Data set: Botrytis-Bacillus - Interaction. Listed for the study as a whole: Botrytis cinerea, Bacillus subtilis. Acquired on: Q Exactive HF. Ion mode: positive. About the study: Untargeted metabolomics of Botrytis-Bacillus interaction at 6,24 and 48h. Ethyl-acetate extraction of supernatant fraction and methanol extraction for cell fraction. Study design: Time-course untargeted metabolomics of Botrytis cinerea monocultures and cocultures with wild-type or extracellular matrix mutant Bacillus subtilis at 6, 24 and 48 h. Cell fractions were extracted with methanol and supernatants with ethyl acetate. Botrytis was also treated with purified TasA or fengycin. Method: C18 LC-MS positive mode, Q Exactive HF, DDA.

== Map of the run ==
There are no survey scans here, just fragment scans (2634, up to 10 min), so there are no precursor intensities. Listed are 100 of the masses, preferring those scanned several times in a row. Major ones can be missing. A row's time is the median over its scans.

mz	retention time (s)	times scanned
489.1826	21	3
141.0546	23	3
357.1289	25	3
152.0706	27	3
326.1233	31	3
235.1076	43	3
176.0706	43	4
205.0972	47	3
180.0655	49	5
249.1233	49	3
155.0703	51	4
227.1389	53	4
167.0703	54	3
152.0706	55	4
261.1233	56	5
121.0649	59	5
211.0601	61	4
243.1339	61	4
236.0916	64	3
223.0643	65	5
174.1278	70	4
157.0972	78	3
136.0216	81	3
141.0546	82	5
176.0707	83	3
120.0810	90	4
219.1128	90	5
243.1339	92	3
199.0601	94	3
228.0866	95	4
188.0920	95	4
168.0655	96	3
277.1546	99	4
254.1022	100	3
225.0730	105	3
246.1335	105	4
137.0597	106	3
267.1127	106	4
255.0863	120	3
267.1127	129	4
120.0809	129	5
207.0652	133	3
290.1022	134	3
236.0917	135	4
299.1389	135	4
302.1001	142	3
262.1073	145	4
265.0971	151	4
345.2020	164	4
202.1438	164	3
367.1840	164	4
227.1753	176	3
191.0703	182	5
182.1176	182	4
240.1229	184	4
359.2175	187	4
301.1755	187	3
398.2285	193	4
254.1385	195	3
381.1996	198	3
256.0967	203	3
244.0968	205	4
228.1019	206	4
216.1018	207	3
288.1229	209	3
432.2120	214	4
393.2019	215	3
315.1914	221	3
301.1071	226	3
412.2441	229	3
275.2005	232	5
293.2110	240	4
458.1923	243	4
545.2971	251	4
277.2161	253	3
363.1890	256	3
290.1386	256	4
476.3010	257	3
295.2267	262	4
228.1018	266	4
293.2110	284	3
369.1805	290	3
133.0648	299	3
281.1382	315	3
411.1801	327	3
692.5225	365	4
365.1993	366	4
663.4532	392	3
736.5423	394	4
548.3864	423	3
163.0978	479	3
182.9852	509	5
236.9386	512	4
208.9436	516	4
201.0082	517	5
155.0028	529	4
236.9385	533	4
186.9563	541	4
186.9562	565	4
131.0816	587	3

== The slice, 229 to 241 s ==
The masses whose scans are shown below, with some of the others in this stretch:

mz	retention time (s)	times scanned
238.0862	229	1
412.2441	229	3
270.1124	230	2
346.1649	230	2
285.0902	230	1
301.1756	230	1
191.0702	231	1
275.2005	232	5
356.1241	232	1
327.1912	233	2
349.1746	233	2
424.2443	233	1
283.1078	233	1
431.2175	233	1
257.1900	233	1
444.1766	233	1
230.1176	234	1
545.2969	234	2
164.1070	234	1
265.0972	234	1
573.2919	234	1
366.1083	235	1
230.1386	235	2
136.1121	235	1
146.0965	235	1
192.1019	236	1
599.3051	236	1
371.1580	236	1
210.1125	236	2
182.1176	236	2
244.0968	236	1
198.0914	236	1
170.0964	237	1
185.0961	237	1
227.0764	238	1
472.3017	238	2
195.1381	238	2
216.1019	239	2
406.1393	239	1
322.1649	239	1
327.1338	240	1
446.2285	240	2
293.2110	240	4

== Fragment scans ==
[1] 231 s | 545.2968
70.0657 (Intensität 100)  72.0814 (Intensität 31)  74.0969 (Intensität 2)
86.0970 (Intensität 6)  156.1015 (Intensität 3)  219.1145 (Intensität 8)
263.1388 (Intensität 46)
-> Best ion formula, uncertain: C28H41N4O7+.
Assigned peaks: 263.1388 = C14H19N2O3+ | 86.0970 = C5H12N+ | 72.0814 = C4H10N+ | 70.0657 = C4H8N+

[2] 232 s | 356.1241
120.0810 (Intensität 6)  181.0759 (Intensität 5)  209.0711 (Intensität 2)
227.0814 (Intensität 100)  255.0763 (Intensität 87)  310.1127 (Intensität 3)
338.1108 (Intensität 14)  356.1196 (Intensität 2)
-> Likely formula C18H17N3O5 ([M+H]+, ion C18H18N3O5+).
Possible structures for C18H17N3O5 [M+H]+ (probability): CC(=O)c1nc(C(=O)NC(C(=O)O)C(C)O)cc2c1[nH]c1ccccc12 (in silico) (0.21) | none of these (0.79)
Assigned peaks: 255.0763 = C14H11N2O3+ | 227.0814 = C13H11N2O2+ | 181.0759 = C12H9N2+ | 120.0810 = C8H10N+

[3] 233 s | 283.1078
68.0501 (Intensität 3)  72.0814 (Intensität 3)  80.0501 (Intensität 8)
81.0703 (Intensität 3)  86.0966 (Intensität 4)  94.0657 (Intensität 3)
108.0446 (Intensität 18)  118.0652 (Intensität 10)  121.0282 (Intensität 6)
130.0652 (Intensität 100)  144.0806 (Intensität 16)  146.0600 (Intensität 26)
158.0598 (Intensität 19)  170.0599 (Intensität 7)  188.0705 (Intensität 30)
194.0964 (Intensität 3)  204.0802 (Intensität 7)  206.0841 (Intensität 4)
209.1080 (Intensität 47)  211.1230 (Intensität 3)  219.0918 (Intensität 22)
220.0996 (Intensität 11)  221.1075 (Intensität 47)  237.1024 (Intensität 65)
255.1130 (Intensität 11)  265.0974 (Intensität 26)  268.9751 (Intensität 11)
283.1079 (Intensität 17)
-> Likely formula C16H14N2O3 ([M+H]+, ion C16H15N2O3+).
Possible structures for C16H14N2O3 [M+H]+ (probability): O=Cc1cccn1C(Cc1c[nH]c2ccccc12)C(=O)O (in silico) (0.15) | none of these (0.85)
Assigned peaks: 283.1079 = C16H15N2O3+ precursor | 265.0974 = C16H13N2O2+ (loss of H2O) | 255.1130 = C15H15N2O2+ (loss of CO) | 237.1024 = C15H13N2O+ (loss of CH2O2) | 221.1075 = C15H13N2+ (loss of CH2O3) | 220.0996 = C15H12N2+• | 219.0918 = C15H11N2+ (loss of CH2O2 + H2O) | 209.1080 = C14H13N2+ (loss of C2H2O3) | 188.0705 = C11H10NO2+ (loss of C5H5NO) | 170.0599 = C11H8NO+ | 158.0598 = C10H8NO+ | 146.0600 = C9H8NO+ | 144.0806 = C10H10N+ | 130.0652 = C9H8N+ | 121.0282 = C7H5O2+ | 118.0652 = C8H8N+ | 108.0446 = C6H6NO+ | 80.0501 = C5H6N+

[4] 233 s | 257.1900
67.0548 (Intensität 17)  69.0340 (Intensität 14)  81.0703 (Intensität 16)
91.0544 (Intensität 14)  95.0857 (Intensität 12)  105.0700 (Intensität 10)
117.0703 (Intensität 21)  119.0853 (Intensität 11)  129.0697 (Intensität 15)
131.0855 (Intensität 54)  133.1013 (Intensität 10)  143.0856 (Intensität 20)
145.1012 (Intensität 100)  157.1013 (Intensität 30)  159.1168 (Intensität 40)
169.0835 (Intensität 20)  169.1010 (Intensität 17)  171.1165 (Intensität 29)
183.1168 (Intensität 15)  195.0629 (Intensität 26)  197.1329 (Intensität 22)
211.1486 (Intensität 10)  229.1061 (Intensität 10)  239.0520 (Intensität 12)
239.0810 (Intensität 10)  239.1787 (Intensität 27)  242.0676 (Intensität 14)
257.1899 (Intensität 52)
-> The ion is C18H25O+.
Assigned peaks: 257.1899 = C18H25O+ precursor | 211.1486 = C16H19+ (loss of C2H6O) | 197.1329 = C15H17+ (loss of C3H8O) | 183.1168 = C14H15+ (loss of C4H10O) | 171.1165 = C13H15+ (loss of C5H10O) | 169.1010 = C13H13+ (loss of C5H12O) | 159.1168 = C12H15+ (loss of C6H10O) | 157.1013 = C12H13+ | 145.1012 = C11H13+ | 143.0856 = C11H11+ | 133.1013 = C10H13+ | 131.0855 = C10H11+ | 129.0697 = C10H9+ | 119.0853 = C9H11+ | 117.0703 = C9H9+ | 105.0700 = C8H9+ | 95.0857 = C7H11+ | 91.0544 = C7H7+ | 81.0703 = C6H9+ | 69.0340 = C4H5O+ | 67.0548 = C5H7+

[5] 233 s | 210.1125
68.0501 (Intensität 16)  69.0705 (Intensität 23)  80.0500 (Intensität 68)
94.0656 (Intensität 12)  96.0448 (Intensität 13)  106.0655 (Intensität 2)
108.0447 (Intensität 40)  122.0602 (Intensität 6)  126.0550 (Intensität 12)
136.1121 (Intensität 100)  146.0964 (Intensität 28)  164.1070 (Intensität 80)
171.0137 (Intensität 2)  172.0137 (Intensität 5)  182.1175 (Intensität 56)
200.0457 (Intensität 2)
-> The ion is C11H16NO3+. Likely class: Carboxylic acids and derivatives.
Assigned peaks: 182.1175 = C10H16NO2+ (loss of CO) | 164.1070 = C10H14NO+ (loss of CH2O2) | 146.0964 = C10H12N+ (loss of CH2O2 + H2O) | 136.1121 = C9H14N+ (loss of C2H2O3) | 126.0550 = C6H8NO2+ (loss of C5H8O) | 122.0602 = C7H8NO+ (loss of C4H8O2) | 108.0447 = C6H6NO+ | 96.0448 = C5H6NO+ | 94.0656 = C6H8N+ | 80.0500 = C5H6N+ | 69.0705 = C5H9+ | 68.0501 = C4H6N+

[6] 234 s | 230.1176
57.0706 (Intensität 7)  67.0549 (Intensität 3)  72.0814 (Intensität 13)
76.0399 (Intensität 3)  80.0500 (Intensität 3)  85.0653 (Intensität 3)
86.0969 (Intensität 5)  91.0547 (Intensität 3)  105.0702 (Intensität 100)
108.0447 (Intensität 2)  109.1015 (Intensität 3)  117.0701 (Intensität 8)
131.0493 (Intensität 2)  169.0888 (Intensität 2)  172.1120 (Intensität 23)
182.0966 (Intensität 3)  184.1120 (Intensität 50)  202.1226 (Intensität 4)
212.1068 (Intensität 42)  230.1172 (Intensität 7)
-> Likely formula C14H15NO2 ([M+H]+, ion C14H16NO2+).
Assigned peaks: 230.1172 = C14H16NO2+ precursor | 212.1068 = C14H14NO+ (loss of H2O) | 202.1226 = C13H16NO+ (loss of CO) | 184.1120 = C13H14N+ (loss of CH2O2) | 172.1120 = C12H14N+ (loss of C2H2O2) | 117.0701 = C9H9+ | 105.0702 = C8H9+ | 72.0814 = C4H10N+ | 57.0706 = C4H9+

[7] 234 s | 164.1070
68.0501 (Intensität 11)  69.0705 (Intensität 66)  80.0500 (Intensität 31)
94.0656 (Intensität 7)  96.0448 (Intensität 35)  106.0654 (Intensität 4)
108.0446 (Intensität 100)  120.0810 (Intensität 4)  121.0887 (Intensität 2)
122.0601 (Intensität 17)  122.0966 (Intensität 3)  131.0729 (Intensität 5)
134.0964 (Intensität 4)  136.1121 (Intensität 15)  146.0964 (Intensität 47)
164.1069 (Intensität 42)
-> The ion is C10H14NO+.
Assigned peaks: 164.1069 = C10H14NO+ precursor | 146.0964 = C10H12N+ (loss of H2O) | 136.1121 = C9H14N+ (loss of CO) | 122.0601 = C7H8NO+ (loss of C3H6) | 108.0446 = C6H6NO+ (loss of C4H8) | 106.0654 = C7H8N+ (loss of C3H6O) | 96.0448 = C5H6NO+ (loss of C5H8) | 94.0656 = C6H8N+ (loss of C4H6O) | 80.0500 = C5H6N+ (loss of C5H8O) | 69.0705 = C5H9+ (loss of C5H5NO) | 68.0501 = C4H6N+ (loss of C6H8O)

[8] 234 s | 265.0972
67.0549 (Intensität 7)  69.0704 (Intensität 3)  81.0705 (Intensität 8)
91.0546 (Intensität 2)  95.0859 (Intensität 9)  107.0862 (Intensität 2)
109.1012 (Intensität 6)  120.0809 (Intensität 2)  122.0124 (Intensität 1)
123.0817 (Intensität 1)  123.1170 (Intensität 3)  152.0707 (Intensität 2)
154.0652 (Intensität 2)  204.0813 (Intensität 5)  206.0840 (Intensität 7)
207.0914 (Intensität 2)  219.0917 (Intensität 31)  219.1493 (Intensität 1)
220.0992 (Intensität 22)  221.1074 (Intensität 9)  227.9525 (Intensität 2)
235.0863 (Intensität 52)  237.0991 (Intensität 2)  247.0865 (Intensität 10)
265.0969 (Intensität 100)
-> Likely formula C16H12N2O2 ([M+H]+, ion C16H13N2O2+).
Possible structures for C16H12N2O2 [M+H]+ (probability): Perlolyrine, OCc1ccc(-c2nccc3c2[nH]c2ccccc23)o1 (0.22) | [2-(9H-pyrido[3,4-b]indol-1-yl)furan-3-yl]methanol, OCc1ccoc1-c1nccc2c1[nH]c1ccccc12 (0.05) | none of these (0.73)
Assigned peaks: 265.0969 = C16H13N2O2+ precursor | 247.0865 = C16H11N2O+ (loss of H2O) | 235.0863 = C15H11N2O+ (loss of CH2O) | 221.1074 = C15H13N2+ (loss of CO2) | 220.0992 = C15H12N2+• | 219.0917 = C15H11N2+ (loss of CH2O2) | 207.0914 = C14H11N2+ (loss of C2H2O2) | 206.0840 = C14H10N2+• | 204.0813 = C15H10N+ (loss of CH3NO2) | 67.0549 = C5H7+

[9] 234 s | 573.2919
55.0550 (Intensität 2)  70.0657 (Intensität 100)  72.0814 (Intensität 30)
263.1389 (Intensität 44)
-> The ion is C29H41N4O8+. Likely class: Carboxylic acids and derivatives. Another ion of the same compound would help confirm this.
Assigned peaks: 263.1389 = C14H19N2O3+ | 72.0814 = C4H10N+ | 70.0657 = C4H8N+

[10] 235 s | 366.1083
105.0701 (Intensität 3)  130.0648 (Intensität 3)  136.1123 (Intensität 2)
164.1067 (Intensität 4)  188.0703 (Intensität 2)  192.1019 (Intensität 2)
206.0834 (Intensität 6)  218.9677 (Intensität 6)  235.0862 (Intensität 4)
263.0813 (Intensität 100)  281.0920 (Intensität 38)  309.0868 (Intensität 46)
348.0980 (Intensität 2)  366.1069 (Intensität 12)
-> Likely formula C19H15N3O5 ([M+H]+, ion C19H16N3O5+).
Possible structures for C19H15N3O5 [M+H]+ (probability): O=C(O)CNC(=O)c1cc2c([nH]c3ccccc32)c(-c2ccc(CO)o2)n1 (in silico) (0.18) | none of these (0.82)
Assigned peaks: 366.1069 = C19H16N3O5+ precursor | 281.0920 = C16H13N2O3+ (loss of C3H3NO2) | 263.0813 = C16H11N2O2+

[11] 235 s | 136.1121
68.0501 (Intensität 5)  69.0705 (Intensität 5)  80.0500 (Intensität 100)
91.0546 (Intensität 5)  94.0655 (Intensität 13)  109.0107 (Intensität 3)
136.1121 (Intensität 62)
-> The ion is C9H14N+.
Assigned peaks: 136.1121 = C9H14N+ precursor | 94.0655 = C6H8N+ (loss of C3H6) | 91.0546 = C7H7+ (loss of C2H7N) | 80.0500 = C5H6N+ (loss of C4H8) | 69.0705 = C5H9+ (loss of C4H5N) | 68.0501 = C4H6N+ (loss of C5H8)

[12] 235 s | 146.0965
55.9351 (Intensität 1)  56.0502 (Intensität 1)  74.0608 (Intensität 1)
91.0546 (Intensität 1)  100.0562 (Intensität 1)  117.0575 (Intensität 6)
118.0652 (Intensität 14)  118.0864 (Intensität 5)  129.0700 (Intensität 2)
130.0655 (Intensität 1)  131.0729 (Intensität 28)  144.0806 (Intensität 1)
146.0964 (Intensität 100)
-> The ion is C10H12N+.
Assigned peaks: 146.0964 = C10H12N+ precursor | 131.0729 = C9H9N+• | 130.0655 = C9H8N+ (loss of CH4) | 129.0700 = C10H9+ (loss of NH3) | 118.0652 = C8H8N+ (loss of C2H4) | 117.0575 = C8H7N+• | 56.0502 = C3H6N+ (loss of C7H6)

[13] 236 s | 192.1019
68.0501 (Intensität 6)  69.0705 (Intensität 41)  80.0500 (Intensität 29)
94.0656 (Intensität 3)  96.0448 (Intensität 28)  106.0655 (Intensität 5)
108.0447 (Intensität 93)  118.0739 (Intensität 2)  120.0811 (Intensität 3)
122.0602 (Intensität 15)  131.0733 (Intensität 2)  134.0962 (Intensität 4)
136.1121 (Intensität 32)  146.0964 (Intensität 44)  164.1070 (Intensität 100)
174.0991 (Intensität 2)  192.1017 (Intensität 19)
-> The ion is C11H14NO2+.
Assigned peaks: 192.1017 = C11H14NO2+ precursor | 164.1070 = C10H14NO+ (loss of CO) | 146.0964 = C10H12N+ (loss of CH2O2) | 136.1121 = C9H14N+ (loss of C2O2) | 122.0602 = C7H8NO+ (loss of C4H6O) | 108.0447 = C6H6NO+ (loss of C5H8O) | 106.0655 = C7H8N+ (loss of C4H6O2) | 96.0448 = C5H6NO+ (loss of C6H8O) | 80.0500 = C5H6N+ | 69.0705 = C5H9+ | 68.0501 = C4H6N+

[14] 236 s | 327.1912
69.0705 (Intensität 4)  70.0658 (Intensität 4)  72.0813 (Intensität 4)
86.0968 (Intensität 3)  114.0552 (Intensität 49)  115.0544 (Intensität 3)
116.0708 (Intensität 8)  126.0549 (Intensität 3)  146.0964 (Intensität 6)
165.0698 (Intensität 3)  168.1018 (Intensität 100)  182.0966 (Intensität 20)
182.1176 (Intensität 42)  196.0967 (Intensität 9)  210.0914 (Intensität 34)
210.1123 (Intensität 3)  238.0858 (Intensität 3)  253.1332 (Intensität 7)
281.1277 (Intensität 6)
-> Best ion formula, uncertain: C16H27N2O5+.
Assigned peaks: 210.0914 = C14H12NO+ | 196.0967 = C10H14NO3+ | 182.1176 = C10H16NO2+ | 182.0966 = C13H12N+ | 168.1018 = C9H14NO2+ | 146.0964 = C10H12N+ | 116.0708 = C5H10NO2+ | 114.0552 = C5H8NO2+ | 69.0705 = C5H9+

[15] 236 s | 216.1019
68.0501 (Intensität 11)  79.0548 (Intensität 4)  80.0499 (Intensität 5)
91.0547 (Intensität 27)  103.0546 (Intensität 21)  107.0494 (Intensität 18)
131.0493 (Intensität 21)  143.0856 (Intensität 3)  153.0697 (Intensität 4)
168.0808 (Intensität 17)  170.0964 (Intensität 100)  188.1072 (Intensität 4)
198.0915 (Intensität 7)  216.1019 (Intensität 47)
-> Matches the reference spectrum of 3-phenyl-2-pyrrolylpropanoic acid. Formula C13H13NO2, ion [M+H]+, structure O=C(O)C(Cc1ccccc1)n1cccc1. Belongs to Phenylpropanoids and polyketides / Phenylpropanoic acids.
Assigned peaks: 216.1019 = C13H14NO2+ precursor | 188.1072 = C12H14NO+ (loss of CO) | 170.0964 = C12H12N+ (loss of CH2O2) | 168.0808 = C12H10N+ (loss of CH4O2) | 153.0697 = C12H9+ (loss of CH5NO2) | 143.0856 = C11H11+ (loss of C2H3NO2) | 131.0493 = C9H7O+ (loss of C4H7NO) | 107.0494 = C7H7O+ | 103.0546 = C8H7+ | 91.0547 = C7H7+ benzyl/tropylium | 80.0499 = C5H6N+ | 79.0548 = C6H7+ from *c1ccccc1 | 68.0501 = C4H6N+ from *n1cccc1

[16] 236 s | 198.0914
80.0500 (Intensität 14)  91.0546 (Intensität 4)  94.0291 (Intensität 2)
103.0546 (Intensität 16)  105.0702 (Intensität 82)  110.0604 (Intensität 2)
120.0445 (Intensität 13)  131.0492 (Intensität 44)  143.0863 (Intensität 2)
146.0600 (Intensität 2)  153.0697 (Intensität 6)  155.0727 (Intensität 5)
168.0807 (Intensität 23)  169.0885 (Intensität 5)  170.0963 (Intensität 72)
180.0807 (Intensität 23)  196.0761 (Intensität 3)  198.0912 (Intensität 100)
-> Elutes with scan 15, and together they fit one molecule, C13H13NO2, as [M+H]+ there and [M+H-H2O]+ here. The ion is then C13H12NO+.
Assigned peaks: 198.0912 = C13H12NO+ precursor | 180.0807 = C13H10N+ (loss of H2O) | 170.0963 = C12H12N+ (loss of CO) | 168.0807 = C12H10N+ (loss of CH2O) | 153.0697 = C12H9+ (loss of CH3NO) | 131.0492 = C9H7O+ (loss of C4H5N) | 120.0445 = C7H6NO+ (loss of C6H6) | 105.0702 = C8H9+ (loss of C5H3NO) | 103.0546 = C8H7+ (loss of C5H5NO) | 91.0546 = C7H7+ | 80.0500 = C5H6N+

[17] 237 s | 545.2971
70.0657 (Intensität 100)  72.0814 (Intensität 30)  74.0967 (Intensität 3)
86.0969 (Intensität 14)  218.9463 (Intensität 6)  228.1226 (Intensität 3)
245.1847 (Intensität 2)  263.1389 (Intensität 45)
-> Best ion formula, uncertain: C28H41N4O7+.
Assigned peaks: 263.1389 = C14H19N2O3+ | 86.0969 = C5H12N+ | 72.0814 = C4H10N+ | 70.0657 = C4H8N+

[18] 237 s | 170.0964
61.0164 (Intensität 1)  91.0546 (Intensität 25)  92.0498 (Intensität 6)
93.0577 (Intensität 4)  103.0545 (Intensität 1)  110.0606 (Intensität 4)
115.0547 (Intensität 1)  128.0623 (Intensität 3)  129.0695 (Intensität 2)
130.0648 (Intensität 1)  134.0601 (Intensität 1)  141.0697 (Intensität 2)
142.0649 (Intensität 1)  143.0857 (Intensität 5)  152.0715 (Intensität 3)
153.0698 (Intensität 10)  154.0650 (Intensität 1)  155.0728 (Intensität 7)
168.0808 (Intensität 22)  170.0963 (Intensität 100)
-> The ion is C12H12N+. Possibly formed in the source.
Assigned peaks: 170.0963 = C12H12N+ precursor | 155.0728 = C11H9N+• | 154.0650 = C11H8N+ (loss of CH4) | 153.0698 = C12H9+ (loss of NH3) | 143.0857 = C11H11+ (loss of HCN) | 142.0649 = C10H8N+ (loss of C2H4) | 141.0697 = C11H9+ (loss of CH3N) | 129.0695 = C10H9+ (loss of C2H3N) | 128.0623 = C10H8+• | 115.0547 = C9H7+ (loss of C3H5N) | 103.0545 = C8H7+ (loss of C4H5N) | 92.0498 = C6H6N+ (loss of C6H6) | 91.0546 = C7H7+ (loss of C5H5N)

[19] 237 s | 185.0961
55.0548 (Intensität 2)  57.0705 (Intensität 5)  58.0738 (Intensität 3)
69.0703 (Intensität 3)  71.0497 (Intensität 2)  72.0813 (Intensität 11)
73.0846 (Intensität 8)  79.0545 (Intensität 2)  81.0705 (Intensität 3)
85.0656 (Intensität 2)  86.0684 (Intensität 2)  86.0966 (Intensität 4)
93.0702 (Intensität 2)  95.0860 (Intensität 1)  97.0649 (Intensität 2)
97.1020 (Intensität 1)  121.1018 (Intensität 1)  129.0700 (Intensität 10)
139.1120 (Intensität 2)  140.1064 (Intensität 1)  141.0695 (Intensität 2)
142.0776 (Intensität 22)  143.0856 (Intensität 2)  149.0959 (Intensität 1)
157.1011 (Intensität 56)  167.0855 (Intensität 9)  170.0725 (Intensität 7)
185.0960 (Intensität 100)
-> The ion is C13H13O+.
Assigned peaks: 185.0960 = C13H13O+ precursor | 170.0725 = C12H10O+• | 167.0855 = C13H11+ (loss of H2O) | 157.1011 = C12H13+ (loss of CO) | 142.0776 = C11H10+• | 129.0700 = C10H9+ (loss of C3H4O) | 93.0702 = C7H9+ (loss of C6H4O) | 81.0705 = C6H9+ | 69.0703 = C5H9+

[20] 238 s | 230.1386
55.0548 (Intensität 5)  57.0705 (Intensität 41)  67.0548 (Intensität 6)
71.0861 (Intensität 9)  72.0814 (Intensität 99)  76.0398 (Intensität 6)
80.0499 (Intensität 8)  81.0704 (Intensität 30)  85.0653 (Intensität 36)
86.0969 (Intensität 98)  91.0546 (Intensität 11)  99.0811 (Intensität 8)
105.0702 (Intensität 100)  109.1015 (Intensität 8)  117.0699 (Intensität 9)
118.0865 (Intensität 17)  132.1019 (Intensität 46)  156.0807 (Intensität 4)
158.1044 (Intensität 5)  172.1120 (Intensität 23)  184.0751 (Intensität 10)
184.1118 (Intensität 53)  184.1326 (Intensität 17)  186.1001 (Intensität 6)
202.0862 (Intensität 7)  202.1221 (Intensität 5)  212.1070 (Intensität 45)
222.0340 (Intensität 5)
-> Likely formula C11H19NO4 ([M+H]+, ion C11H20NO4+). Likely class: Carboxylic acids and derivatives.
Assigned peaks: 132.1019 = C6H14NO2+ (loss of C5H6O2) | 118.0865 = C5H12NO2+ | 117.0699 = C9H9+ | 109.1015 = C8H13+ | 105.0702 = C8H9+ | 99.0811 = C6H11O+ | 91.0546 = C7H7+ | 86.0969 = C5H12N+ | 85.0653 = C5H9O+ | 81.0704 = C6H9+ | 80.0499 = C5H6N+ | 76.0398 = C2H6NO2+ | 72.0814 = C4H10N+ | 71.0861 = C5H11+ | 67.0548 = C5H7+ | 57.0705 = C4H9+ | 55.0548 = C4H7+

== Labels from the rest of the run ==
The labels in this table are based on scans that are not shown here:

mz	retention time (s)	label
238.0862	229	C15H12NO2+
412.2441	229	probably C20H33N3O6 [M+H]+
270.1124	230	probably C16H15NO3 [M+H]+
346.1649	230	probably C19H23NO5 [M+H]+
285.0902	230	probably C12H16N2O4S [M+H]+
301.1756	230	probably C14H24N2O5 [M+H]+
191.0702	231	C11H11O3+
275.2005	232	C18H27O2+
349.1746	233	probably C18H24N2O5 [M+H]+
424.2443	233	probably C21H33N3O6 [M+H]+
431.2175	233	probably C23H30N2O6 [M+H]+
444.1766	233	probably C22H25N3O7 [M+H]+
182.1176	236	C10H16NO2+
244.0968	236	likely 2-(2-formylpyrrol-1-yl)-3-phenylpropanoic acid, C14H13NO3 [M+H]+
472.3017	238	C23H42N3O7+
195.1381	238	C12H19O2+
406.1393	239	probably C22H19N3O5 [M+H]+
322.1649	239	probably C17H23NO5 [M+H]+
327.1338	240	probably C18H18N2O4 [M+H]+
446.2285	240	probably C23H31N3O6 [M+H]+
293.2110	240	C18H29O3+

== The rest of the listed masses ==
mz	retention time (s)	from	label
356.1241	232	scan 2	probably C18H17N3O5 [M+H]+
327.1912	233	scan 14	tentatively C16H27N2O5+
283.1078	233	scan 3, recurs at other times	probably C16H14N2O3 [M+H]+ (perhaps background, or a peak's tail)
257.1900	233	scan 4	C18H25O+
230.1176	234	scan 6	probably C14H15NO2 [M+H]+
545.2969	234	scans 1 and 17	tentatively C28H41N4O7+
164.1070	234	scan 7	C10H14NO+
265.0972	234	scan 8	probably C16H12N2O2 [M+H]+
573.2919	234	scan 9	probably C29H41N4O8+
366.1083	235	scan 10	probably C19H15N3O5 [M+H]+
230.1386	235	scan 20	probably C11H19NO4 [M+H]+
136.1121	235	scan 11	C9H14N+
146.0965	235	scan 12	C10H12N+
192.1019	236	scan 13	C11H14NO2+
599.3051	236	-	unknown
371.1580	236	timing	probably [M+Na]+ of the molecule that gives 349.1746 (C18H24N2O5)
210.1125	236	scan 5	C11H16NO3+
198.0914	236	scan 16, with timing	probably [M+H-H2O]+ of the molecule that gives 216.1019 (putatively 3-phenyl-2-pyrrolylpropanoic acid)
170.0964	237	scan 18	C12H12N+
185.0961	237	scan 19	C13H13O+
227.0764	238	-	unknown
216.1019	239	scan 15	putatively 3-phenyl-2-pyrrolylpropanoic acid, C13H13NO2 [M+H]+

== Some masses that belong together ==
- At 233 s, 2 masses probably come from one molecule, C18H24N2O5: 349.1746 [M+H]+ and 371.1580 [M+Na]+.
- At 239 s, 2 masses probably come from one molecule, putatively 3-phenyl-2-pyrrolylpropanoic acid (C13H13NO2): 216.1019 [M+H]+ and 198.0914 [M+H-H2O]+.